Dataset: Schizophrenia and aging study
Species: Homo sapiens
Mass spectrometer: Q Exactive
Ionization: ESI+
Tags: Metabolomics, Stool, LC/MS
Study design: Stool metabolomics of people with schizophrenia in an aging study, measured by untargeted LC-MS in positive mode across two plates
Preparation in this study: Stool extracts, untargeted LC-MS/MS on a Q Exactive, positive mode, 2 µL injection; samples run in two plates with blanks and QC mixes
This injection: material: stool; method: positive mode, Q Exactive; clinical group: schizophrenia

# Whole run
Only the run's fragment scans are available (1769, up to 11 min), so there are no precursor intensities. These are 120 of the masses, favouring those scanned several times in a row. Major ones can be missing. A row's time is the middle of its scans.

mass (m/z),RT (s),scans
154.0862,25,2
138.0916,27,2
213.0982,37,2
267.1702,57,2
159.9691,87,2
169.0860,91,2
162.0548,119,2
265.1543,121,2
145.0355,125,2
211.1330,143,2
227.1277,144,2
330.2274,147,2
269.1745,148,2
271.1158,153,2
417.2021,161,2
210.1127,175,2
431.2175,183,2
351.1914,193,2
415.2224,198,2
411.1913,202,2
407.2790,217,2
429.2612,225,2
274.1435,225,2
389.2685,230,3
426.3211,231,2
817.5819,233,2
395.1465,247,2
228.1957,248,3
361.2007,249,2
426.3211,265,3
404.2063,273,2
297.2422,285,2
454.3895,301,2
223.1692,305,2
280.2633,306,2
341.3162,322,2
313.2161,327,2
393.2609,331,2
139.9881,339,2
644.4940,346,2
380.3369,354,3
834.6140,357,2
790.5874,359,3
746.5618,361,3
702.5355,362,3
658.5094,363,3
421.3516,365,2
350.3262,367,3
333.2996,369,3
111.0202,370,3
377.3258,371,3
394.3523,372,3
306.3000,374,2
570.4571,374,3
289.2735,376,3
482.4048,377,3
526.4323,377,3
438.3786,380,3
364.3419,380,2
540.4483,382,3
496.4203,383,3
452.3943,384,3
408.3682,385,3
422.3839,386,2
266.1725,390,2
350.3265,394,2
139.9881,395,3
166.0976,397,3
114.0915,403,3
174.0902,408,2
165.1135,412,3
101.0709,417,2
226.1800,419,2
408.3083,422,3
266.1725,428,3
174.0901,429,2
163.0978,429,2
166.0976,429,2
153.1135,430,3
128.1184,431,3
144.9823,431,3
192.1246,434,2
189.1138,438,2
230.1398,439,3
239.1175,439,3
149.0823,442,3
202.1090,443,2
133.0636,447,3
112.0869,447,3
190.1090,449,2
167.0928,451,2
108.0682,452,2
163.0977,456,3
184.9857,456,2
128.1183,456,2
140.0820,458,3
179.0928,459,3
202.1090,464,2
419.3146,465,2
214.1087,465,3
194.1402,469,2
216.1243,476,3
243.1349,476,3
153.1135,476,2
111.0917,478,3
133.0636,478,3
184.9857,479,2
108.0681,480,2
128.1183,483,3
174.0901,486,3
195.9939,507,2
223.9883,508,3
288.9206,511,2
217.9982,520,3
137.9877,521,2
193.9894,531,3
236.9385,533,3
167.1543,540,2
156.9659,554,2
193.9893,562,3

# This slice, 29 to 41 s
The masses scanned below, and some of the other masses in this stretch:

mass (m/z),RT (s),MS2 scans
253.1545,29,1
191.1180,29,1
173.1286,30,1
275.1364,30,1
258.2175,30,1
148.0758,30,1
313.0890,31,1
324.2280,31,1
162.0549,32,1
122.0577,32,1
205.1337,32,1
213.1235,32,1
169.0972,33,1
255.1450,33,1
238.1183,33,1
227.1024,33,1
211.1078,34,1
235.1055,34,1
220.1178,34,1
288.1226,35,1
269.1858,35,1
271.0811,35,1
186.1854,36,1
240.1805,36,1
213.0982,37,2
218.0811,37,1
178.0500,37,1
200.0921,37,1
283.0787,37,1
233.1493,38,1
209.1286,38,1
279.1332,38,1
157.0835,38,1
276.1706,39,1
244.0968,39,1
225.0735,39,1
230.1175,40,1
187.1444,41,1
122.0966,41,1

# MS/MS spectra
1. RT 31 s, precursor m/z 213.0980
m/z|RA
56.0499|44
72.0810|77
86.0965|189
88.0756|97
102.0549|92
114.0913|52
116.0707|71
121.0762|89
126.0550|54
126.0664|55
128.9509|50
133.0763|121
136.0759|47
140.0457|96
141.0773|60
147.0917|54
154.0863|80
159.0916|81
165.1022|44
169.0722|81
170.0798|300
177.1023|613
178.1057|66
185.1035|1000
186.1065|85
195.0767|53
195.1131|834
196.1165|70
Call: Ion formula probably C8H13N4O3+.

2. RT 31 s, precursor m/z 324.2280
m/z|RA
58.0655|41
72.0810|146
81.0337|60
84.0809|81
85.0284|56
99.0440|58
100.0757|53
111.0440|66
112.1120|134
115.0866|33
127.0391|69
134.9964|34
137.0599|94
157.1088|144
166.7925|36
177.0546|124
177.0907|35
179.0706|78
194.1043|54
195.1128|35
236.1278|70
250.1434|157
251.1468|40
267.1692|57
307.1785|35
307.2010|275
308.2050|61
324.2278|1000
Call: Ion C17H30N3O3+; neutral C17H29N3O3, RDBE 5; structure open.
Peak assignments:
- 58.0655 = C3H8N+
- 72.0810 = C4H10N+
- 81.0337 = C5H5O+
- 84.0809 = C5H10N+
- 85.0284 = C4H5O2+
- 99.0440 = C5H7O2+
- 100.0757 = C5H10NO+
- 111.0440 = C6H7O2+
- 112.1120 = C7H14N+
- 115.0866 = C5H11N2O+
- 127.0391 = C6H7O3+
- 137.0599 = C8H9O2+
- 177.0546 = C10H9O3+
- 177.0907 = C11H13O2+
- 179.0706 = C10H11O3+
- 194.1043 = C10H14N2O2+•
- 195.1128 = C10H15N2O2+
- 236.1278 = C13H18NO3+ (C4H12N2 lost)
- 250.1434 = C14H20NO3+ (C3H10N2 lost)
- 307.2010 = C17H27N2O3+ (NH3 lost)
- 324.2278 = C17H30N3O3+ precursor

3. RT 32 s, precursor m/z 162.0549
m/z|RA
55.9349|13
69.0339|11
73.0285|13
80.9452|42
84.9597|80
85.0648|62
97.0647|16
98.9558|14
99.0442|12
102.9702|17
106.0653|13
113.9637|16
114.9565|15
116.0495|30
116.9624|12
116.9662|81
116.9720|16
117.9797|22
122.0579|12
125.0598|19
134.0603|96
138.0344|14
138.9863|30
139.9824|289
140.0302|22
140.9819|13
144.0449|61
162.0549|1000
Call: Ion formula probably C9H8NO2+.

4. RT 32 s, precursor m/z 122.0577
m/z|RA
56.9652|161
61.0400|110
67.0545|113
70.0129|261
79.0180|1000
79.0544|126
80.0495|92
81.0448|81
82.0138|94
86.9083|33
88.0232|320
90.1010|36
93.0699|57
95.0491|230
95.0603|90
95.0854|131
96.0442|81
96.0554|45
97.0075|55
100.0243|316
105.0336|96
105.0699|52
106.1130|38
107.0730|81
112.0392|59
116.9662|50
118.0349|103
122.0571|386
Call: Ion formula probably C7H8NO+. Confidence 0.88.
Peak assignments:
- 67.0545 = C5H7+ (C2HNO lost)
- 79.0180 = C5H3O+ (C2H5N lost)
- 79.0544 = C6H7+ (HNCO lost)
- 80.0495 = C5H6N+ (C2H2O lost)
- 95.0491 = C6H7O+ (HCN lost)
- 96.0442 = C5H6NO+ (C2H2 lost)
- 105.0336 = C7H5O+ (NH3 lost)

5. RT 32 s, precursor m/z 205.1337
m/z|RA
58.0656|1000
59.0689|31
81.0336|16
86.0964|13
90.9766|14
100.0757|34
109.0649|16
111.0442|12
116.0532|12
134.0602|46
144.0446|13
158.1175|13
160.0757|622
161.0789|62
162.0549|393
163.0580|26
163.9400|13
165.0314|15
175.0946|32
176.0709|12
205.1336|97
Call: [M+H]+ of C12H16N2O; a weak lead is Bufotenine, CN(C)CCc1c[nH]c2ccc(O)cc12 or something close to it. Confidence 0.64. Likely class: Indoles and derivatives.
Ranked candidates for C12H16N2O [M+H]+:
- Bufotenine, CN(C)CCc1c[nH]c2ccc(O)cc12 (17%)
- 2-[2-(dimethylamino)ethyl]-1H-indol-4-ol, CN(C)CCc1cc2c(O)cccc2[nH]1 (4%)
- Psilocin, CN(C)CCc1c[nH]c2cccc(O)c12 (4%)
- something else (75%)
Peak assignments:
- 58.0656 = C3H8N+
- 134.0602 = C8H8NO+ (C4H9N lost)
- 160.0757 = C10H10NO+ (C2H7N lost)
- 205.1336 = C12H17N2O+ precursor

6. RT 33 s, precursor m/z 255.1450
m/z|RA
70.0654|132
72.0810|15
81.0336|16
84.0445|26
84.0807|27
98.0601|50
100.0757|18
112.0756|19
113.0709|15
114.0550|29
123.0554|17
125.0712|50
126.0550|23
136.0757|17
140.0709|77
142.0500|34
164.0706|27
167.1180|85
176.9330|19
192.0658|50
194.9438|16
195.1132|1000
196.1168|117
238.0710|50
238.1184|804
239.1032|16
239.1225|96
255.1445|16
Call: Composition C11H19N4O3+; not identified further. Confidence 0.96.
Peak assignments:
- 70.0654 = C4H8N+
- 98.0601 = C5H8NO+
- 125.0712 = C6H9N2O+
- 140.0709 = C7H10NO2+
- 167.1180 = C9H15N2O+ (C2H4N2O2 lost)
- 195.1132 = C10H15N2O2+ (CH4N2O lost)
- 238.1184 = C11H16N3O3+ (NH3 lost)
- 255.1445 = C11H19N4O3+ precursor

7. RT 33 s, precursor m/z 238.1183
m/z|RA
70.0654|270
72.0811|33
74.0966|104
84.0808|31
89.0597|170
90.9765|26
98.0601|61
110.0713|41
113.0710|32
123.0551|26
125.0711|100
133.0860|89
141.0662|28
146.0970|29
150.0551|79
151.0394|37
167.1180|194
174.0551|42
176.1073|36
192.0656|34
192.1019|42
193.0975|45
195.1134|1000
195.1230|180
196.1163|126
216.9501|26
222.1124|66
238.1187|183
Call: Composition C11H16N3O3+; not identified further. Confidence 0.91.
Peak assignments:
- 70.0654 = C4H8N+
- 74.0966 = C4H12N+
- 98.0601 = C5H8NO+
- 110.0713 = C5H8N3+
- 125.0711 = C6H9N2O+
- 150.0551 = C8H8NO2+ (C3H8N2O lost)
- 167.1180 = C9H15N2O+ (C2HNO2 lost)
- 174.0551 = C10H8NO2+
- 193.0975 = C10H13N2O2+ (CH3NO lost)
- 195.1134 = C10H15N2O2+ (HNCO lost)
- 238.1187 = C11H16N3O3+ precursor

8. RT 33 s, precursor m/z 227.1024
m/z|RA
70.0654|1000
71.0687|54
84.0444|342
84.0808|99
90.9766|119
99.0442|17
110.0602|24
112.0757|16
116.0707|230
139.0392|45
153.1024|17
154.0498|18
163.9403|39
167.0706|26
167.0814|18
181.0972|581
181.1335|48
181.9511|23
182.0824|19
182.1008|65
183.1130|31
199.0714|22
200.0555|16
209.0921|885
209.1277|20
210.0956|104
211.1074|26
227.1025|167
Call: [M+H]+ of C10H14N2O4; a weak lead is Cyclo(Pro-Glu), O=C(O)CCC1NC(=O)C2CCCN2C1=O or something close to it. Confidence 0.61. Likely class: Carboxylic acids and derivatives.
Peak assignments:
- 70.0654 = C4H8N+
- 84.0444 = C4H6NO+
- 84.0808 = C5H10N+
- 116.0707 = C5H10NO2+
- 139.0392 = C7H7O3+ (C3H8N2O lost)
- 181.0972 = C9H13N2O2+ (CH2O2 lost)
- 209.0921 = C10H13N2O3+ (H2O lost)
- 227.1025 = C10H15N2O4+ precursor

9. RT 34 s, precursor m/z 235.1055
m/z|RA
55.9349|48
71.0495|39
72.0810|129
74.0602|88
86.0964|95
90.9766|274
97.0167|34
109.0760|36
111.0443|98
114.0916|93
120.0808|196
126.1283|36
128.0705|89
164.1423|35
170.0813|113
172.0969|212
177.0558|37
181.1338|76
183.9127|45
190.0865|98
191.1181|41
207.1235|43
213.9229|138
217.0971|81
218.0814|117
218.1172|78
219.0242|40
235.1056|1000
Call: Ion C10H16N2NaO3+, likely [M+Na]+ of C10H16N2O3; structure open. This ion alone may not settle the call. Confidence 0.92.
Peak assignments:
- 71.0495 = C4H7O+
- 72.0810 = C4H10N+
- 74.0602 = C3H8NO+
- 86.0964 = C5H12N+
- 97.0167 = C4H3NO2+•
- 109.0760 = C6H9N2+
- 111.0443 = C6H7O2+
- 114.0916 = C6H12NO+
- 120.0808 = C8H10N+
- 126.1283 = C8H16N+
- 128.0705 = C6H10NO2+
- 170.0813 = C8H12NO3+ (C2H4NNa lost)
- 172.0969 = C8H14NO3+ (C2H2NNa lost)
- 235.1056 = C10H16N2NaO3+ precursor

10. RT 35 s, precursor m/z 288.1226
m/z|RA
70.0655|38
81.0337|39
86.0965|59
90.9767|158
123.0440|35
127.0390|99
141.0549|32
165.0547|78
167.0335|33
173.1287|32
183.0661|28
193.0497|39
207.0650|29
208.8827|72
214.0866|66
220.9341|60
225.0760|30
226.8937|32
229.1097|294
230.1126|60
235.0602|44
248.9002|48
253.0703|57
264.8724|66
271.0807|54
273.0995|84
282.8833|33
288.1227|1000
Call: Ion formula probably C16H18NO4+. Confidence 0.84.
Peak assignments:
- 70.0655 = C4H8N+
- 81.0337 = C5H5O+
- 86.0965 = C5H12N+
- 123.0440 = C7H7O2+
- 127.0390 = C6H7O3+
- 141.0549 = C7H9O3+
- 165.0547 = C9H9O3+
- 167.0335 = C8H7O4+
- 183.0661 = C9H11O4+
- 193.0497 = C10H9O4+ (C6H9N lost)
- 207.0650 = C11H11O4+ (C5H7N lost)
- 214.0866 = C13H12NO2+ (C3H6O2 lost)
- 229.1097 = C14H15NO2+•
- 273.0995 = C15H15NO4+•
- 288.1227 = C16H18NO4+ precursor

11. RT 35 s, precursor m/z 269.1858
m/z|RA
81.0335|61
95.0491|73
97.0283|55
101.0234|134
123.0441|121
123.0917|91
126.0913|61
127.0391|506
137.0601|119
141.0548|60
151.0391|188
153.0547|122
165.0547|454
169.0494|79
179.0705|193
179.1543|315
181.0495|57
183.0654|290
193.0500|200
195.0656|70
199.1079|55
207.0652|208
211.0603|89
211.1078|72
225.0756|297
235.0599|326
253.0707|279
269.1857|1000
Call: Small ions: 153.0547 C8H9O3+, 141.0548 C7H9O3+, 137.0601 C8H9O2+, 127.0391 C6H7O3+, 126.0913 C7H12NO+, 123.0917 C7H11N2+, 123.0441 C7H7O2+, 101.0234 C4H5O3+, 97.0283 C5H5O2+, 95.0491 C6H7O+, 81.0335 C5H5O+. Formula: undetermined. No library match.

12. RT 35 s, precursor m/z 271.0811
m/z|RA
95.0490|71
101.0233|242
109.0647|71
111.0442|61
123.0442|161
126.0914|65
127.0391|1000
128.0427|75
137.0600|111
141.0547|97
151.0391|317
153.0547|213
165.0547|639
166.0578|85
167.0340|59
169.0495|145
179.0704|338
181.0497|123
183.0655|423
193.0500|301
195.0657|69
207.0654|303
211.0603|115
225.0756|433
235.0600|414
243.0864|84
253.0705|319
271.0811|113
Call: Composition C12H15O7+; not identified further. Confidence 0.98.
Peak assignments:
- 95.0490 = C6H7O+
- 101.0233 = C4H5O3+
- 109.0647 = C7H9O+
- 111.0442 = C6H7O2+
- 123.0442 = C7H7O2+
- 127.0391 = C6H7O3+
- 137.0600 = C8H9O2+
- 141.0547 = C7H9O3+
- 151.0391 = C8H7O3+
- 153.0547 = C8H9O3+
- 165.0547 = C9H9O3+
- 167.0340 = C8H7O4+
- 169.0495 = C8H9O4+
- 179.0704 = C10H11O3+ (C2H4O4 lost)
- 181.0497 = C9H9O4+ (C3H6O3 lost)
- 183.0655 = C9H11O4+ (C3H4O3 lost)
- 193.0500 = C10H9O4+ (C2H6O3 lost)
- 195.0657 = C10H11O4+ (C2H4O3 lost)
- 207.0654 = C11H11O4+ (CH2O2 + H2O lost)
- 211.0603 = C10H11O5+ (C2H4O2 lost)
- 225.0756 = C11H13O5+ (CH2O2 lost)
- 235.0600 = C12H11O5+ (2 H2O lost)
- 243.0864 = C11H15O6+ (CO lost)
- 253.0705 = C12H13O6+ (H2O lost)
- 271.0811 = C12H15O7+ precursor

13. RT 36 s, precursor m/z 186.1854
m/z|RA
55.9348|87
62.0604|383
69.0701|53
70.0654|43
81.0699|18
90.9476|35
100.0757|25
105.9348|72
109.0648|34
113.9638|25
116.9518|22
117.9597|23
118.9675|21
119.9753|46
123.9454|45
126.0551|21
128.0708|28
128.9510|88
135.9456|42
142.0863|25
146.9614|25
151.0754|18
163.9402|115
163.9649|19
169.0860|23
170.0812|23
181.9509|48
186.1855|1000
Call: Ion formula probably C11H24NO+. The call may need more than this one scan.

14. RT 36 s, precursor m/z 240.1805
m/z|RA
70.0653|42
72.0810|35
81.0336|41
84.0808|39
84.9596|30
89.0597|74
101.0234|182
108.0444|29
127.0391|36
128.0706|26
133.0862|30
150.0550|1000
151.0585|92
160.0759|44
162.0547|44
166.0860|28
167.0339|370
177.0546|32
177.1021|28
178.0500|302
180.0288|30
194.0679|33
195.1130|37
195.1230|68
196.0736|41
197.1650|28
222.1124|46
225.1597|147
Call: Composition C10H26NO5+; not identified further. A better scan would help confirm this. Much of the strong signal is not assigned to this ion.

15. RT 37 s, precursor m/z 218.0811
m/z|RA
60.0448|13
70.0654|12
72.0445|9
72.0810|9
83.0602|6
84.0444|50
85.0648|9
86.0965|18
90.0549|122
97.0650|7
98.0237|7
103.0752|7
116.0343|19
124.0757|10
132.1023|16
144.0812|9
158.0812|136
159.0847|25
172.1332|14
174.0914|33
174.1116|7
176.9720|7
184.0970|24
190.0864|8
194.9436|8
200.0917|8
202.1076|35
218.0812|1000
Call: Ion formula probably C12H12NO3+. A better scan would help confirm this.

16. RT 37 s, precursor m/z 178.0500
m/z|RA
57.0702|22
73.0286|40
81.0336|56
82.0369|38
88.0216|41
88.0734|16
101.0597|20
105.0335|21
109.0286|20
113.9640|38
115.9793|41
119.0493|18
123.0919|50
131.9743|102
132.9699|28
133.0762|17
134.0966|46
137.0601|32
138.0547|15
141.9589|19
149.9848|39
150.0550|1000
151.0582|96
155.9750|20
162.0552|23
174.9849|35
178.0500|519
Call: Ion formula probably C9H8NO3+. Confidence 0.79.
Ranked candidates for C9H7NO3 [M+H]+:
- 5-Methoxyisatin, COc1ccc2c(c1)C(=O)C(=O)N2 (16%)
- something else (84%)
Peak assignments:
- 81.0336 = C5H5O+ (C4H3NO2 lost)
- 150.0550 = C8H8NO2+ (CO lost)
- 178.0500 = C9H8NO3+ precursor

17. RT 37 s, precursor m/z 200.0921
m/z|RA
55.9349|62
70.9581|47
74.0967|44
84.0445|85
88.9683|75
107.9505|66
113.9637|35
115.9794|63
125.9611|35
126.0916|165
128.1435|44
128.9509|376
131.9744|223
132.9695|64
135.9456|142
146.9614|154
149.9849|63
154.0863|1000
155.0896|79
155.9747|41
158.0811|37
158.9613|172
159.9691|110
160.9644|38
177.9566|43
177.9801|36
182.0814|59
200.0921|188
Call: Ion formula probably C9H14NO4+. A better scan would help confirm this.

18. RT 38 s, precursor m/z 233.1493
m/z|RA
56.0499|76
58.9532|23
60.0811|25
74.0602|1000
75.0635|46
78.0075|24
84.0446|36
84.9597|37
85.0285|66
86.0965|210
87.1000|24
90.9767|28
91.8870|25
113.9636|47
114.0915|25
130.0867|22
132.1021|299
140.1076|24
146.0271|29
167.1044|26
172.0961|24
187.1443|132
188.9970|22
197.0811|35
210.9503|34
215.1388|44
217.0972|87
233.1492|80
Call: Ion C10H21N2O4+, likely [M+H]+ of C10H20N2O4; structure open. Confidence 0.95. Likely class: Carboxylic acids and derivatives.
Peak assignments:
- 56.0499 = C3H6N+
- 74.0602 = C3H8NO+
- 85.0285 = C4H5O2+
- 86.0965 = C5H12N+
- 132.1021 = C6H14NO2+
- 187.1443 = C9H19N2O2+ (CH2O2 lost)
- 215.1388 = C10H19N2O3+ (H2O lost)
- 233.1492 = C10H21N2O4+ precursor

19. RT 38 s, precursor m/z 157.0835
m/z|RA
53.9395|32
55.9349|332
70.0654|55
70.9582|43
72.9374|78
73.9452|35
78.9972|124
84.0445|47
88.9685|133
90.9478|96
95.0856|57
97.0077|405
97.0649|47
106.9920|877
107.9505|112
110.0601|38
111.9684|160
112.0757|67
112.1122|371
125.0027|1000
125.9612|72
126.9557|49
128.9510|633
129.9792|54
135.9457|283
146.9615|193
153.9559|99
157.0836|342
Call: Ion formula probably C6H14NaO3+. This ion alone may not settle the call. Much of the strong signal is not assigned to this ion.

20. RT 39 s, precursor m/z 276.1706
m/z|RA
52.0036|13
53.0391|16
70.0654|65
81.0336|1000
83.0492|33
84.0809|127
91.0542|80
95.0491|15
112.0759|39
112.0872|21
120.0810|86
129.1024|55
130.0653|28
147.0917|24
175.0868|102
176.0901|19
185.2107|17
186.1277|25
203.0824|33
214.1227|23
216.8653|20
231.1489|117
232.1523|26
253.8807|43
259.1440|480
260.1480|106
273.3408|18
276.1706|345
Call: Composition C15H22N3O2+; not identified further. Confidence 0.99.
Ranked candidates for C15H21N3O2 [M+H]+:
- 3-(4-aminobutyl)-6-benzylpiperazine-2,5-dione, NCCCCC1NC(=O)C(Cc2ccccc2)NC1=O (28%)
- something else (72%)
Peak assignments:
- 70.0654 = C4H8N+
- 81.0336 = C5H5O+
- 84.0809 = C5H10N+
- 91.0542 = C7H7+
- 120.0810 = C8H10N+
- 129.1024 = C6H13N2O+
- 175.0868 = C10H11N2O+
- 231.1489 = C14H19N2O+ (CH3NO lost)
- 259.1440 = C15H19N2O2+ (NH3 lost)
- 276.1706 = C15H22N3O2+ precursor

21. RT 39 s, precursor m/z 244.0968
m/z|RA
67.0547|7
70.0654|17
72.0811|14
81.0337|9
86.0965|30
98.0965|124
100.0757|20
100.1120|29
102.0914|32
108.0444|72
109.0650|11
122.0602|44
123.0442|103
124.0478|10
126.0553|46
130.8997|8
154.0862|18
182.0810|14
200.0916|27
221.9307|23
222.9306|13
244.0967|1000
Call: Composition C14H14NO3+; not identified further.

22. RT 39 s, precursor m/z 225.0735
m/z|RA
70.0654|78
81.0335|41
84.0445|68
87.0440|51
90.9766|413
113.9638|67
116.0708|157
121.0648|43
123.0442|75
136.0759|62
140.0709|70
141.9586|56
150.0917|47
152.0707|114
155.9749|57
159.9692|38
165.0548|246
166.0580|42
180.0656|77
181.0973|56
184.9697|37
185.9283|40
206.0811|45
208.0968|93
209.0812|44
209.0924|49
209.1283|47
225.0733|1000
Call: Small ions: 152.0707 C8H10NO2+, 116.0708 C5H10NO2+, 87.0440 C4H7O2+, 84.0445 C4H6NO+, 81.0335 C5H5O+, 70.0654 C4H8N+. Commonly read as 84.0445 (glutamate or glutamine fragment), 70.0654 (proline immonium), though other structures fit. Formula: undetermined. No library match.

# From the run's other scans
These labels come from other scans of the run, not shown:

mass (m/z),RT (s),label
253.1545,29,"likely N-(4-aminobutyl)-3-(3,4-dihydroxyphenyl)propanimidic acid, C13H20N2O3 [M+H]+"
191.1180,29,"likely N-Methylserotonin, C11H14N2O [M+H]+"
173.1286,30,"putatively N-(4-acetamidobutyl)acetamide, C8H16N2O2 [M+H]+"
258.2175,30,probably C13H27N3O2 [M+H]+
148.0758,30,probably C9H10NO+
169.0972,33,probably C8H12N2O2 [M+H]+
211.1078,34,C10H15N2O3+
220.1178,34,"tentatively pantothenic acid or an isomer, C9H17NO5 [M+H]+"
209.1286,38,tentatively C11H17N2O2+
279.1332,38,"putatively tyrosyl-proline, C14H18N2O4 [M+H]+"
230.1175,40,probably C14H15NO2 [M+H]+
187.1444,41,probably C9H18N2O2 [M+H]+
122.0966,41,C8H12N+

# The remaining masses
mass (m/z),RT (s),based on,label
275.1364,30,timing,probably [M+Na]+ of the molecule that gives 253.1545 (C13H20N2O3)
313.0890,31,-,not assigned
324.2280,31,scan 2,C17H30N3O3+
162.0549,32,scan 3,tentatively C9H8NO2+
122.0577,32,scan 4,tentatively C7H8NO+
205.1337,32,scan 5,"tentatively Bufotenine or an isomer, C12H16N2O [M+H]+"
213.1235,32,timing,probably [M+H]+ of the molecule that gives 235.1055 (C10H16N2O3)
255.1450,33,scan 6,C11H19N4O3+
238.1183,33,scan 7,C11H16N3O3+
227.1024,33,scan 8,"tentatively Cyclo(Pro-Glu) or an isomer, C10H14N2O4 [M+H]+"
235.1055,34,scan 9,probably C10H16N2O3 [M+Na]+
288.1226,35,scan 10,tentatively C16H18NO4+
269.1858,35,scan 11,not assigned
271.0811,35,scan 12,C12H15O7+
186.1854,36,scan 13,tentatively C11H24NO+
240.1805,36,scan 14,probably C10H26NO5+ (the spectrum may be mixed)
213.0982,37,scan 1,tentatively C8H13N4O3+
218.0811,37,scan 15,tentatively C12H12NO3+
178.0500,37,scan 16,tentatively C9H8NO3+
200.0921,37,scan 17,tentatively C9H14NO4+
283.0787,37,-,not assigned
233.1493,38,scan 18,probably C10H20N2O4 [M+H]+
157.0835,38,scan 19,tentatively C6H14NaO3+ (the spectrum may be mixed)
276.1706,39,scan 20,C15H22N3O2+
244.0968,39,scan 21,probably C14H14NO3+
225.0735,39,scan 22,not assigned

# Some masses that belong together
- At 29 s, 2 masses probably come from one molecule, likely N-(4-aminobutyl)-3-(3,4-dihydroxyphenyl)propanimidic acid (C13H20N2O3): 253.1545 [M+H]+ and 275.1364 [M+Na]+.
- At 34 s, 2 masses probably come from one molecule, C10H16N2O3: 235.1055 [M+Na]+ and 213.1235 [M+H]+.